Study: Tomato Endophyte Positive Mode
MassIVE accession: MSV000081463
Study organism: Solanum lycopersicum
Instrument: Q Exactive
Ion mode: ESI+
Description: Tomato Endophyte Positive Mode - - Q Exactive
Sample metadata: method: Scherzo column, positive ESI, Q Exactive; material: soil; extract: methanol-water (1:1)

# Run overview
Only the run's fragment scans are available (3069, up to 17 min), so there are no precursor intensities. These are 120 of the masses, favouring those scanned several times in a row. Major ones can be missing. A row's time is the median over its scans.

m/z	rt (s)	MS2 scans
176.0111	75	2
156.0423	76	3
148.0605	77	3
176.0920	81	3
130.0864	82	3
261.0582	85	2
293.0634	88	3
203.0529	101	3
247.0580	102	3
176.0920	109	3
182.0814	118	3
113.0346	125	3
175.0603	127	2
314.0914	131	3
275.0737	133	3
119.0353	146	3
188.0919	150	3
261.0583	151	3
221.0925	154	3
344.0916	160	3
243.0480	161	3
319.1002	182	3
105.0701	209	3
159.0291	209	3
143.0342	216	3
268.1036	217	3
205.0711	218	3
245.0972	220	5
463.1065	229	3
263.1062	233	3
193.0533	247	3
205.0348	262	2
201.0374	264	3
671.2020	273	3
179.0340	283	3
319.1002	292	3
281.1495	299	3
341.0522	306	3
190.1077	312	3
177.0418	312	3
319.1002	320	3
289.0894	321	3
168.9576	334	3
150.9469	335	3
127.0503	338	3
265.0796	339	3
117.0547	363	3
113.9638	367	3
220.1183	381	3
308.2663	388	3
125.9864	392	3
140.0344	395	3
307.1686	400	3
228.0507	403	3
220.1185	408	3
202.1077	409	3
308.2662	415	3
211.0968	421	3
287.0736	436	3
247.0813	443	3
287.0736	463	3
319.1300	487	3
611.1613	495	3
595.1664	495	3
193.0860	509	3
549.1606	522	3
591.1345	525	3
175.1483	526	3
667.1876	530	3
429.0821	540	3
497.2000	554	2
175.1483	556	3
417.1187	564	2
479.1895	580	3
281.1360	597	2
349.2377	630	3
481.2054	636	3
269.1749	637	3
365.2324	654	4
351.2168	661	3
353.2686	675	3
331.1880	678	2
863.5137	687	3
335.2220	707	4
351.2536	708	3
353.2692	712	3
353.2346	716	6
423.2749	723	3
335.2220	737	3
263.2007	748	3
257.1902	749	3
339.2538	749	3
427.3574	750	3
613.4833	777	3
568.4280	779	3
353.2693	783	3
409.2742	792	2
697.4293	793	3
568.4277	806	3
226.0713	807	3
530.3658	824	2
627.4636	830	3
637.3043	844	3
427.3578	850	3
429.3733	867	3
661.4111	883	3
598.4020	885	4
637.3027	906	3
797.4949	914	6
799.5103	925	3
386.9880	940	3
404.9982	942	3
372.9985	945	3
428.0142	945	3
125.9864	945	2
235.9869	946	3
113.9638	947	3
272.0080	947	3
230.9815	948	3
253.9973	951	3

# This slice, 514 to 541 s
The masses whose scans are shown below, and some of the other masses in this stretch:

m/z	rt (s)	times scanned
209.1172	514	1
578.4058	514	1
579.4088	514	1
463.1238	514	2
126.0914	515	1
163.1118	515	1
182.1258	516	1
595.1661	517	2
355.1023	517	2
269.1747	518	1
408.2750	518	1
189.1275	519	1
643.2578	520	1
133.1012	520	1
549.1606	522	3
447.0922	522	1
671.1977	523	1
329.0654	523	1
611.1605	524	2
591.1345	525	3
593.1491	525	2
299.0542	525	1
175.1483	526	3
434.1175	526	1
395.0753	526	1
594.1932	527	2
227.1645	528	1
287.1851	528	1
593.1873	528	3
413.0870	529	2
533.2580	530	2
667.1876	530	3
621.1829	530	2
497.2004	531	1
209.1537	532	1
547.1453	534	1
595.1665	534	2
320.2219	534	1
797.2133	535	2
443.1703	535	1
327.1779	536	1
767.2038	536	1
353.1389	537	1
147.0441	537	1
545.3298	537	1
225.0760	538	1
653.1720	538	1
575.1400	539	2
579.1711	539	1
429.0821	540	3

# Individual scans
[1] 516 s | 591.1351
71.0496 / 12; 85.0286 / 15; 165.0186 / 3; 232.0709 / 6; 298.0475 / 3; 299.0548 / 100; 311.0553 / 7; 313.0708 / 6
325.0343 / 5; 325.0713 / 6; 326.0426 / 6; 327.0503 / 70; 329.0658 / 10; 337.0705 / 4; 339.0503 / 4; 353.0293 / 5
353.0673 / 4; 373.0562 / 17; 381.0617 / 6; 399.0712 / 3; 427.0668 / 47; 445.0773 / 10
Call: Ion formula C27H27O15+; adduct and structure open.
Peaks:
- 445.0773: C21H17O11+
- 427.0668: C21H15O10+
- 381.0617: C20H13O8+
- 373.0562: C18H13O9+
- 353.0673: C19H13O7+
- 339.0503: C18H11O7+
- 329.0658: C17H13O7+
- 327.0503: C17H11O7+
- 325.0713: C18H13O6+
- 325.0343: C17H9O7+
- 313.0708: C17H13O6+
- 311.0553: C17H11O6+
- 299.0548: C16H11O6+
- 85.0286: C4H5O2+
- 71.0496: C4H7O+

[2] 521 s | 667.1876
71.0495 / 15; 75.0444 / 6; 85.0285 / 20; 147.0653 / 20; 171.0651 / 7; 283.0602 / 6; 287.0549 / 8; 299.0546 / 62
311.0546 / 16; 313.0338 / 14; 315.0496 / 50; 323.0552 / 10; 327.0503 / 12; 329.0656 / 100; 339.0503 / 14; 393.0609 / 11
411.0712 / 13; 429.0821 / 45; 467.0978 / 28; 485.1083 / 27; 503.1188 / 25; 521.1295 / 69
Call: C30H35O17+; most likely C30H34O17 as [M+H]+. No structure assigned. Likely class: Flavonoids.
Peaks:
- 521.1295: C24H25O13+
- 503.1188: C24H23O12+
- 485.1083: C24H21O11+
- 429.0821: C21H17O10+
- 411.0712: C21H15O9+
- 339.0503: C18H11O7+
- 329.0656: C17H13O7+
- 327.0503: C17H11O7+
- 323.0552: C18H11O6+
- 315.0496: C16H11O7+
- 313.0338: C16H9O7+
- 311.0546: C17H11O6+
- 299.0546: C16H11O6+
- 287.0549: C15H11O6+
- 283.0602: C16H11O5+
- 171.0651: C8H11O4+
- 147.0653: C6H11O4+
- 85.0285: C4H5O2+
- 75.0444: C3H7O2+
- 71.0495: C4H7O+

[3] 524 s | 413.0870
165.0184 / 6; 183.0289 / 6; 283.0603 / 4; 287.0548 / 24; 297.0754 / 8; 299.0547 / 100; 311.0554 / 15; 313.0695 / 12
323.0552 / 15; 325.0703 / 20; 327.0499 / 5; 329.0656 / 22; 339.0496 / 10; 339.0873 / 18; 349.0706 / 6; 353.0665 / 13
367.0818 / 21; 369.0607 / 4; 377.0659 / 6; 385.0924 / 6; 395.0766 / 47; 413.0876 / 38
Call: Ion formula C21H17O9+; adduct and structure open. Possibly formed in the source.
Peaks:
- 413.0876: C21H17O9+ (precursor)
- 395.0766: C21H15O8+ (loss of H2O)
- 385.0924: C20H17O8+ (loss of CO)
- 377.0659: C21H13O7+ (loss of 2 H2O)
- 369.0607: C19H13O8+ (loss of C2H4O)
- 367.0818: C20H15O7+ (loss of CH2O2)
- 353.0665: C19H13O7+ (loss of C2H4O2)
- 349.0706: C20H13O6+ (loss of CH2O2 + H2O)
- 339.0873: C19H15O6+ (loss of C2H2O3)
- 339.0496: C18H11O7+ (loss of C3H6O2)
- 329.0656: C17H13O7+ (loss of C4H4O2)
- 327.0499: C17H11O7+ (loss of C4H6O2)
- 325.0703: C18H13O6+ (loss of C3H4O3)
- 323.0552: C18H11O6+ (loss of C3H6O3)
- 311.0554: C17H11O6+
- 299.0547: C16H11O6+
- 297.0754: C17H13O5+
- 287.0548: C15H11O6+
- 283.0603: C16H11O5+
- 183.0289: C8H7O5+
- 165.0184: C8H5O4+

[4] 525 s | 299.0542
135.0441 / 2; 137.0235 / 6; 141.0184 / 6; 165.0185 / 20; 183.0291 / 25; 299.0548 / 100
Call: Tentative composition C16H11O6+. Possibly formed in the source.
Peaks:
- 299.0548: C16H11O6+ (precursor)
- 183.0291: C8H7O5+
- 165.0185: C8H5O4+
- 141.0184: C6H5O4+
- 137.0235: C7H5O3+
- 135.0441: C8H7O2+

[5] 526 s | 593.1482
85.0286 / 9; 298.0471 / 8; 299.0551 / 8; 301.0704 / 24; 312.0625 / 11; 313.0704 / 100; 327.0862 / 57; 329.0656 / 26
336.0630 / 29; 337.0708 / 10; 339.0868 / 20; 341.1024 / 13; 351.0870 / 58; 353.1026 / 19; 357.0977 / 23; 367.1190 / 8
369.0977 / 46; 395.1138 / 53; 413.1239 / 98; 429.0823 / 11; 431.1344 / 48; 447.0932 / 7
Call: C27H29O15+; most likely C27H28O15 as [M+H]+. No structure assigned. Likely class: Flavonoids. This scan alone may not settle the call.
Peaks:
- 447.0932: C21H19O11+
- 431.1344: C22H23O9+
- 429.0823: C21H17O10+
- 413.1239: C22H21O8+
- 395.1138: C22H19O7+
- 369.0977: C20H17O7+
- 367.1190: C21H19O6+
- 357.0977: C19H17O7+
- 353.1026: C20H17O6+
- 351.0870: C20H15O6+
- 341.1024: C19H17O6+
- 339.0868: C19H15O6+
- 337.0708: C19H13O6+
- 336.0630: C19H12O6+•
- 329.0656: C17H13O7+
- 327.0862: C18H15O6+
- 313.0704: C17H13O6+
- 312.0625: C17H12O6+•
- 301.0704: C16H13O6+
- 299.0551: C16H11O6+
- 85.0286: C4H5O2+

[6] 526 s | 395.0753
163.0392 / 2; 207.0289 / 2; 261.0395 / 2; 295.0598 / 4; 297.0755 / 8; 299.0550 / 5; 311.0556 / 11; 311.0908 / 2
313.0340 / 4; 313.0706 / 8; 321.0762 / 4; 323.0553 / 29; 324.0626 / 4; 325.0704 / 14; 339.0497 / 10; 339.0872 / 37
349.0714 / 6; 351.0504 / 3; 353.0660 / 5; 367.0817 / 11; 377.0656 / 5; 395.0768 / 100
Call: Tentative composition C21H15O8+. Possibly formed in the source.
Peaks:
- 395.0768: C21H15O8+ (precursor)
- 377.0656: C21H13O7+ (loss of H2O)
- 367.0817: C20H15O7+ (loss of CO)
- 353.0660: C19H13O7+ (loss of C2H2O)
- 351.0504: C19H11O7+ (loss of C2H4O)
- 349.0714: C20H13O6+ (loss of CH2O2)
- 339.0872: C19H15O6+ (loss of C2O2)
- 339.0497: C18H11O7+ (loss of C3H4O)
- 325.0704: C18H13O6+ (loss of C3H2O2)
- 323.0553: C18H11O6+ (loss of C3H4O2)
- 321.0762: C19H13O5+ (loss of C2H2O3)
- 313.0706: C17H13O6+ (loss of C4H2O2)
- 313.0340: C16H9O7+ (loss of C5H6O)
- 311.0908: C18H15O5+ (loss of C3O3)
- 311.0556: C17H11O6+ (loss of C4H4O2)
- 299.0550: C16H11O6+ (loss of C5H4O2)
- 297.0755: C17H13O5+ (loss of C4H2O3)
- 295.0598: C17H11O5+
- 261.0395: C13H9O6+
- 207.0289: C10H7O5+
- 163.0392: C9H7O3+

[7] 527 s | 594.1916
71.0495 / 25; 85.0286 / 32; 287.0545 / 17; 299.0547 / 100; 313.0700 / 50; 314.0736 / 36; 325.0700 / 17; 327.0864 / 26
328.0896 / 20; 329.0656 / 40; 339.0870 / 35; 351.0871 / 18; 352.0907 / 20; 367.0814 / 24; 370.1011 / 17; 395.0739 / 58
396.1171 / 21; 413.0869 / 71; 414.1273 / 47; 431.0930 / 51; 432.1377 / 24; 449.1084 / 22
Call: C28H33O14+; most likely C28H32O14 as [M+H]+. No structure assigned. What was isolated is the M+1 isotope of that ion.

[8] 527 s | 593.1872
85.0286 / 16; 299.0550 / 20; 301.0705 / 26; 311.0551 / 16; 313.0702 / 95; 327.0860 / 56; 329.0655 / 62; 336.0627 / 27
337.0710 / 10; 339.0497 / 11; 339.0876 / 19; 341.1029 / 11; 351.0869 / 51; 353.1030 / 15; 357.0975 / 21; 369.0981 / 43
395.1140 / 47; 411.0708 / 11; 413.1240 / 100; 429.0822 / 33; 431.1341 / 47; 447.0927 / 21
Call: Ion formula C28H33O14+; adduct and structure open.
Peaks:
- 447.0927: C21H19O11+
- 431.1341: C22H23O9+
- 429.0822: C21H17O10+
- 413.1240: C22H21O8+
- 395.1140: C22H19O7+
- 369.0981: C20H17O7+
- 357.0975: C19H17O7+
- 353.1030: C20H17O6+
- 351.0869: C20H15O6+
- 341.1029: C19H17O6+
- 339.0876: C19H15O6+
- 339.0497: C18H11O7+
- 337.0710: C19H13O6+
- 336.0627: C19H12O6+•
- 329.0655: C17H13O7+
- 327.0860: C18H15O6+
- 313.0702: C17H13O6+
- 311.0551: C17H11O6+
- 301.0705: C16H13O6+
- 299.0550: C16H11O6+
- 85.0286: C4H5O2+

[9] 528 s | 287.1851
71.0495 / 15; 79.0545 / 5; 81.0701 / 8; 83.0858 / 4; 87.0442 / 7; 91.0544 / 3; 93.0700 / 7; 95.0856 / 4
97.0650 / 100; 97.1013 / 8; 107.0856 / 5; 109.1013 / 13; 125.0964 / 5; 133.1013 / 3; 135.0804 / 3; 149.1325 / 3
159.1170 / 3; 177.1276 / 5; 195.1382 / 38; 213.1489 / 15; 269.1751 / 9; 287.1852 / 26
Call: Ion formula C15H27O5+; adduct and structure open.
Peaks:
- 287.1852: C15H27O5+ (precursor)
- 269.1751: C15H25O4+ (loss of H2O)
- 213.1489: C12H21O3+ (loss of C3H6O2)
- 195.1382: C12H19O2+ (loss of C3H8O3)
- 177.1276: C12H17O+
- 125.0964: C8H13O+
- 109.1013: C8H13+
- 107.0856: C8H11+
- 97.1013: C7H13+
- 97.0650: C6H9O+
- 95.0856: C7H11+
- 93.0700: C7H9+
- 87.0442: C4H7O2+
- 83.0858: C6H11+
- 81.0701: C6H9+
- 79.0545: C6H7+
- 71.0495: C4H7O+

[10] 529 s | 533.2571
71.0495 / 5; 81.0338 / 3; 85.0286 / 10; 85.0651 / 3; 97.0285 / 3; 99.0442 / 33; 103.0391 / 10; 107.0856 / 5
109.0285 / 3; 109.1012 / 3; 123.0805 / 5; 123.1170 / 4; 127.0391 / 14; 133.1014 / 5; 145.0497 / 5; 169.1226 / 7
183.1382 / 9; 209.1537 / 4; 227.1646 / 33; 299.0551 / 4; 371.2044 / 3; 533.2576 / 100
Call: Ion formula C25H41O12+; adduct and structure open.
Peaks:
- 533.2576: C25H41O12+ (precursor)
- 227.1646: C13H23O3+
- 209.1537: C13H21O2+
- 183.1382: C11H19O2+
- 169.1226: C10H17O2+
- 145.0497: C6H9O4+
- 133.1014: C10H13+
- 127.0391: C6H7O3+
- 123.1170: C9H15+
- 123.0805: C8H11O+
- 109.1012: C8H13+
- 109.0285: C6H5O2+
- 107.0856: C8H11+
- 103.0391: C4H7O3+
- 99.0442: C5H7O2+
- 97.0285: C5H5O2+
- 85.0651: C5H9O+
- 85.0286: C4H5O2+
- 81.0338: C5H5O+
- 71.0495: C4H7O+

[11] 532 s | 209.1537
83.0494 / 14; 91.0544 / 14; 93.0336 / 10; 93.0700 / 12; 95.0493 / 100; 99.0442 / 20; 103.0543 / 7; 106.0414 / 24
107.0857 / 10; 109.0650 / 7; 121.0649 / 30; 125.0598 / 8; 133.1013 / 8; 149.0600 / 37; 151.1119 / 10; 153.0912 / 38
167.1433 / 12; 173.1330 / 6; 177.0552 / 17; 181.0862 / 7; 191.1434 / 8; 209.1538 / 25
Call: C13H21O2+; most likely C13H20O2 as [M+H]+. No structure assigned.
Peaks:
- 209.1538: C13H21O2+ (precursor)
- 191.1434: C13H19O+ (loss of H2O)
- 173.1330: C13H17+ (loss of 2 H2O)
- 167.1433: C11H19O+ (loss of C2H2O)
- 153.0912: C9H13O2+ (loss of C4H8)
- 151.1119: C10H15O+ (loss of C3H6O)
- 133.1013: C10H13+ (loss of C3H8O2)
- 125.0598: C7H9O2+ (loss of C6H12)
- 121.0649: C8H9O+ (loss of C5H12O)
- 109.0650: C7H9O+
- 107.0857: C8H11+
- 106.0414: C7H6O+•
- 103.0543: C8H7+
- 99.0442: C5H7O2+
- 95.0493: C6H7O+
- 93.0700: C7H9+
- 93.0336: C6H5O+
- 91.0544: C7H7+
- 83.0494: C5H7O+

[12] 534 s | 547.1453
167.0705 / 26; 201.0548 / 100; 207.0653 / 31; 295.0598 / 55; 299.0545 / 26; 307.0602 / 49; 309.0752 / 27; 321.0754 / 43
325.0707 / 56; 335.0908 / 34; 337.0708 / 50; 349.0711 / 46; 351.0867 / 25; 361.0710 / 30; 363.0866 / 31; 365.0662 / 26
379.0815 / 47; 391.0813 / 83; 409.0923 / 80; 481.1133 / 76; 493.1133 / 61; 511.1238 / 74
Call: Ion formula C26H27O13+; adduct and structure open.
Peaks:
- 511.1238: C26H23O11+ (loss of 2 H2O)
- 493.1133: C26H21O10+ (loss of 3 H2O)
- 481.1133: C25H21O10+
- 409.0923: C22H17O8+
- 379.0815: C21H15O7+
- 365.0662: C20H13O7+
- 363.0866: C21H15O6+
- 351.0867: C20H15O6+
- 349.0711: C20H13O6+
- 337.0708: C19H13O6+
- 335.0908: C20H15O5+
- 325.0707: C18H13O6+
- 321.0754: C19H13O5+
- 309.0752: C18H13O5+
- 307.0602: C18H11O5+
- 299.0545: C16H11O6+
- 295.0598: C17H11O5+
- 207.0653: C11H11O4+
- 201.0548: C12H9O3+
- 167.0705: C9H11O3+

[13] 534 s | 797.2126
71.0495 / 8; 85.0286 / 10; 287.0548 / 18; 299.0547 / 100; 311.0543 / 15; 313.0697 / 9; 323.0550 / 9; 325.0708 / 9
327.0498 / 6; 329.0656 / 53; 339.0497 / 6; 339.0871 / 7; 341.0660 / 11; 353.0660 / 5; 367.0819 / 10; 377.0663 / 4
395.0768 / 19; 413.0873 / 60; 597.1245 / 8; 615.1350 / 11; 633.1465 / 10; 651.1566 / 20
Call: C35H41O21+; most likely C35H40O21 as [M+H]+. No structure assigned.
Peaks:
- 651.1566: C29H31O17+
- 633.1465: C29H29O16+
- 615.1350: C29H27O15+
- 413.0873: C21H17O9+
- 395.0768: C21H15O8+
- 377.0663: C21H13O7+
- 367.0819: C20H15O7+
- 353.0660: C19H13O7+
- 341.0660: C18H13O7+
- 339.0871: C19H15O6+
- 339.0497: C18H11O7+
- 329.0656: C17H13O7+
- 327.0498: C17H11O7+
- 325.0708: C18H13O6+
- 323.0550: C18H11O6+
- 313.0697: C17H13O6+
- 311.0543: C17H11O6+
- 299.0547: C16H11O6+
- 287.0548: C15H11O6+
- 85.0286: C4H5O2+
- 71.0495: C4H7O+

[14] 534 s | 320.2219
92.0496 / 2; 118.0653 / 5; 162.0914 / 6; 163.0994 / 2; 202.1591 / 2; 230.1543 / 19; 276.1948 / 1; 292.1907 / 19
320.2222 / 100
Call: Ion formula C19H30NO3+; adduct and structure open.
Peaks:
- 320.2222: C19H30NO3+ (precursor)
- 292.1907: C17H26NO3+ (loss of C2H4)
- 230.1543: C15H20NO+ (loss of C4H10O2)
- 202.1591: C14H20N+
- 163.0994: C10H13NO+•
- 162.0914: C10H12NO+
- 118.0653: C8H8N+
- 92.0496: C6H6N+

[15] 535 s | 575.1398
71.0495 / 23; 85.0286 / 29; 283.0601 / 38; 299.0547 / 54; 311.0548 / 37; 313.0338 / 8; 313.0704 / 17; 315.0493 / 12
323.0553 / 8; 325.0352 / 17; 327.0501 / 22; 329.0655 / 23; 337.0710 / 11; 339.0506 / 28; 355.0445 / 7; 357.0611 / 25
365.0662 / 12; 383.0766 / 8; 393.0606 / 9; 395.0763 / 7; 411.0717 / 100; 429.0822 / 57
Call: C27H27O14+; most likely C27H26O14 as [M+H]+. No structure assigned.
Peaks:
- 429.0822: C21H17O10+
- 411.0717: C21H15O9+
- 395.0763: C21H15O8+
- 393.0606: C21H13O8+
- 383.0766: C20H15O8+
- 365.0662: C20H13O7+
- 357.0611: C18H13O8+
- 355.0445: C18H11O8+
- 339.0506: C18H11O7+
- 337.0710: C19H13O6+
- 329.0655: C17H13O7+
- 327.0501: C17H11O7+
- 325.0352: C17H9O7+
- 323.0553: C18H11O6+
- 315.0493: C16H11O7+
- 313.0704: C17H13O6+
- 313.0338: C16H9O7+
- 311.0548: C17H11O6+
- 299.0547: C16H11O6+
- 283.0601: C16H11O5+
- 85.0286: C4H5O2+
- 71.0495: C4H7O+

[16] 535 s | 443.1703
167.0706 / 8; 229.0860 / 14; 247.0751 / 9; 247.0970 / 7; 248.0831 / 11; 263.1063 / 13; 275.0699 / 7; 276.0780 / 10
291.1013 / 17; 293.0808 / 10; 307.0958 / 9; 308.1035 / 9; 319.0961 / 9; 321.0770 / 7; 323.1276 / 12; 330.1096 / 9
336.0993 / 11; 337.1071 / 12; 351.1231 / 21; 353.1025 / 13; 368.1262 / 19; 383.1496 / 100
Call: C24H27O8+; most likely C24H26O8 as [M+H]+. No structure assigned.
Peaks:
- 383.1496: C22H23O6+ (loss of C2H4O2)
- 368.1262: C21H20O6+•
- 353.1025: C20H17O6+ (loss of C4H10O2)
- 351.1231: C21H19O5+ (loss of C3H8O3)
- 337.1071: C20H17O5+
- 336.0993: C20H16O5+•
- 323.1276: C20H19O4+
- 307.0958: C19H15O4+
- 293.0808: C18H13O4+
- 291.1013: C19H15O3+
- 263.1063: C18H15O2+
- 248.0831: C17H12O2+•
- 247.0970: C14H15O4+
- 247.0751: C17H11O2+
- 229.0860: C14H13O3+
- 167.0706: C9H11O3+

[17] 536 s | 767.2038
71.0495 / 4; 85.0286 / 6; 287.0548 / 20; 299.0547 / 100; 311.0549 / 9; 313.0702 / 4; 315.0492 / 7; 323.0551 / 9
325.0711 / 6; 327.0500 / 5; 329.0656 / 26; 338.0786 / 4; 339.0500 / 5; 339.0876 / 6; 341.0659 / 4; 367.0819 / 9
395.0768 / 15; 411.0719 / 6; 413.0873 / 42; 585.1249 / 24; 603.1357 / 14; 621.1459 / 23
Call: C34H39O20+; most likely C34H38O20 as [M+H]+. No structure assigned.
Peaks:
- 621.1459: C28H29O16+
- 603.1357: C28H27O15+
- 585.1249: C28H25O14+
- 413.0873: C21H17O9+
- 411.0719: C21H15O9+
- 395.0768: C21H15O8+
- 367.0819: C20H15O7+
- 341.0659: C18H13O7+
- 339.0876: C19H15O6+
- 339.0500: C18H11O7+
- 329.0656: C17H13O7+
- 327.0500: C17H11O7+
- 325.0711: C18H13O6+
- 323.0551: C18H11O6+
- 315.0492: C16H11O7+
- 311.0549: C17H11O6+
- 299.0547: C16H11O6+
- 287.0548: C15H11O6+
- 85.0286: C4H5O2+
- 71.0495: C4H7O+

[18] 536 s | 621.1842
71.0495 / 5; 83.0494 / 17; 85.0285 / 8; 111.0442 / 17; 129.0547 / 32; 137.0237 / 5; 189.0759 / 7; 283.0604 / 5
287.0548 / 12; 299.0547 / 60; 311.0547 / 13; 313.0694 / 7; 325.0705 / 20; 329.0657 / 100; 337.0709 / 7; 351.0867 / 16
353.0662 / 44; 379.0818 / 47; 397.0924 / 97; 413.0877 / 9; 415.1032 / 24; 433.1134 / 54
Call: [M+H]+ of C29H32O15; a weak lead is CC(=O)OC1C(OC2C(c3c(O)cc4oc(-c5ccc(O)cc5)cc(=O)c4c3O)OC(CO)C(O)C2O)OC(C)C(O)C1O or something close to it.
Peaks:
- 433.1134: C21H21O10+
- 415.1032: C21H19O9+
- 413.0877: C21H17O9+
- 397.0924: C21H17O8+
- 379.0818: C21H15O7+
- 353.0662: C19H13O7+
- 351.0867: C20H15O6+
- 337.0709: C19H13O6+
- 329.0657: C17H13O7+
- 325.0705: C18H13O6+
- 311.0547: C17H11O6+
- 299.0547: C16H11O6+
- 287.0548: C15H11O6+
- 283.0604: C16H11O5+
- 189.0759: C8H13O5+
- 137.0237: C7H5O3+
- 129.0547: C6H9O3+
- 111.0442: C6H7O2+
- 85.0285: C4H5O2+
- 83.0494: C5H7O+
- 71.0495: C4H7O+

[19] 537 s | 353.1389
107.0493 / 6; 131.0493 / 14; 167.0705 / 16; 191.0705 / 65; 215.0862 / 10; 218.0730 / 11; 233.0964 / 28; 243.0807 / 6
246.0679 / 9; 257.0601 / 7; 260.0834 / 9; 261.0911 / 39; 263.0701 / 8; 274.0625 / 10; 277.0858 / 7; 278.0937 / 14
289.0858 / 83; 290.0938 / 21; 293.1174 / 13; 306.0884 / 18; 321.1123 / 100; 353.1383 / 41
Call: Ion formula C21H21O5+; adduct and structure open.
Peaks:
- 353.1383: C21H21O5+ (precursor)
- 321.1123: C20H17O4+ (loss of CH4O)
- 306.0884: C19H14O4+•
- 293.1174: C19H17O3+ (loss of C2H4O2)
- 290.0938: C19H14O3+•
- 289.0858: C19H13O3+
- 278.0937: C18H14O3+•
- 277.0858: C18H13O3+ (loss of C3H8O2)
- 263.0701: C17H11O3+ (loss of C4H10O2)
- 261.0911: C18H13O2+ (loss of C3H8O3)
- 243.0807: C18H11O+
- 233.0964: C17H13O+
- 218.0730: C16H10O+•
- 215.0862: C17H11+
- 191.0705: C11H11O3+
- 167.0705: C9H11O3+
- 131.0493: C9H7O+
- 107.0493: C7H7O+

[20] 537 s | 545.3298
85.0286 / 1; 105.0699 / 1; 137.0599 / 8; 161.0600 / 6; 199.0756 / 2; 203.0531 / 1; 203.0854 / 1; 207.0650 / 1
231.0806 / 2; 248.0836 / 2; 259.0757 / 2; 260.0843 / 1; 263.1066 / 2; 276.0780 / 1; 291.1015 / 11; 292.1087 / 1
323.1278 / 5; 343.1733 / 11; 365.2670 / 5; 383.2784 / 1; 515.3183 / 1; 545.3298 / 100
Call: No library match. Formula candidates: C26H50NaO10+ 0.12. Neutral losses: C6H12O6 to 365.2670. Small ions: 105.0699 C8H9+, 85.0286 C4H5O2+.

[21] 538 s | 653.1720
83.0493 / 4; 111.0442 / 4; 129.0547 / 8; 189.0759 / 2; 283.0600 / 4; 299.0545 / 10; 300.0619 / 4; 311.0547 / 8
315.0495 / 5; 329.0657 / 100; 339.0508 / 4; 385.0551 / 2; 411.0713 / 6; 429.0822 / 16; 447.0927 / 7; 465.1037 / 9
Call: C29H33O17+; most likely C29H32O17 as [M+H]+. No structure assigned.
Peaks:
- 465.1037: C21H21O12+
- 447.0927: C21H19O11+
- 429.0822: C21H17O10+
- 411.0713: C21H15O9+
- 329.0657: C17H13O7+
- 315.0495: C16H11O7+
- 311.0547: C17H11O6+
- 299.0545: C16H11O6+
- 283.0600: C16H11O5+
- 129.0547: C6H9O3+
- 111.0442: C6H7O2+

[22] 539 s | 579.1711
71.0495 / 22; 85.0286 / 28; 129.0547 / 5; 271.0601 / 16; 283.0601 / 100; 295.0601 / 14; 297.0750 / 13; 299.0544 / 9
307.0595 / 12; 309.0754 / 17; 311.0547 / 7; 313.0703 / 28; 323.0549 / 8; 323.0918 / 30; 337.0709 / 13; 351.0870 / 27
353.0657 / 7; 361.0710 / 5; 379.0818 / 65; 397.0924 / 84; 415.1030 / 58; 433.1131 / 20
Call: [M+H]+ of C27H30O14; a weak lead is isovitexin 2''-O-rhamnoside, CC1OC(OC2C(c3c(O)cc4oc(-c5ccc(O)cc5)cc(=O)c4c3O)OC(CO)C(O)C2O)C(O)C(O)C1O or something close to it.
Peaks:
- 433.1131: C21H21O10+
- 415.1030: C21H19O9+
- 397.0924: C21H17O8+
- 353.0657: C19H13O7+
- 351.0870: C20H15O6+
- 337.0709: C19H13O6+
- 323.0918: C19H15O5+
- 323.0549: C18H11O6+
- 313.0703: C17H13O6+
- 311.0547: C17H11O6+
- 309.0754: C18H13O5+
- 307.0595: C18H11O5+
- 299.0544: C16H11O6+
- 297.0750: C17H13O5+
- 295.0601: C17H11O5+
- 283.0601: C16H11O5+
- 271.0601: C15H11O5+
- 129.0547: C6H9O3+
- 85.0286: C4H5O2+
- 71.0495: C4H7O+

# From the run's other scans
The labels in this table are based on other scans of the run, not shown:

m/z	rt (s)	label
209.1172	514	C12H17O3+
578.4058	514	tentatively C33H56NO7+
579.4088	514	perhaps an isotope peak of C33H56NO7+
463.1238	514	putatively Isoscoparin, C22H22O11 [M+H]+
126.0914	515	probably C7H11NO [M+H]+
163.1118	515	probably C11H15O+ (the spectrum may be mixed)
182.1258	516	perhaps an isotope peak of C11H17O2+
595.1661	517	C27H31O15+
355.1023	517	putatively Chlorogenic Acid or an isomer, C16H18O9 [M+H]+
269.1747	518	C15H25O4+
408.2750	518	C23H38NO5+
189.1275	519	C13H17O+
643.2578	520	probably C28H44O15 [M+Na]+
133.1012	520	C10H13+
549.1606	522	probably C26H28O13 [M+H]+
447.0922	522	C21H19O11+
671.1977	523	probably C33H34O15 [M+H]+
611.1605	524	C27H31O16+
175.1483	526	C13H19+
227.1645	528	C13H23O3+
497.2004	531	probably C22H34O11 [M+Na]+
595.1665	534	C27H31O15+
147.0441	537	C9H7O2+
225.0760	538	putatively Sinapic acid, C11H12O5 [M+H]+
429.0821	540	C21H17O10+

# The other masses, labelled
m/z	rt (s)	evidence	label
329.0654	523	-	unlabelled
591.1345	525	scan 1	C27H27O15+
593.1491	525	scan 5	probably C27H28O15 [M+H]+
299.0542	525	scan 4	tentatively C16H11O6+
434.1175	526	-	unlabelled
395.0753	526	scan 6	tentatively C21H15O8+
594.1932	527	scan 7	perhaps an isotope peak of C28H33O14+
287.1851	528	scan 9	C15H27O5+
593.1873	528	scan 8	C28H33O14+
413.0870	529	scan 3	C21H17O9+
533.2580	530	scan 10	C25H41O12+
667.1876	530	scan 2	probably C30H34O17 [M+H]+
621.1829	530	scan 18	tentatively CC(=O)OC1C(OC2C(c3c(O)cc4oc(-c5ccc(O)cc5)cc(=O)c4c3O)OC(CO)C(O)C2O)OC(C)C(O)C1O or an isomer, C29H32O15 [M+H]+
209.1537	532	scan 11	probably C13H20O2 [M+H]+
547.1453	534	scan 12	C26H27O13+
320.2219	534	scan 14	C19H30NO3+
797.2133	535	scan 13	probably C35H40O21 [M+H]+
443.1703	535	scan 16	probably C24H26O8 [M+H]+
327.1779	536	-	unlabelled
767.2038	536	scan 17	probably C34H38O20 [M+H]+
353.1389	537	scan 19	C21H21O5+
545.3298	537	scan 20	unlabelled
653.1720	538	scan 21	probably C29H32O17 [M+H]+
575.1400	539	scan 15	probably C27H26O14 [M+H]+
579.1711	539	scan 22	tentatively isovitexin 2''-O-rhamnoside or an isomer, C27H30O14 [M+H]+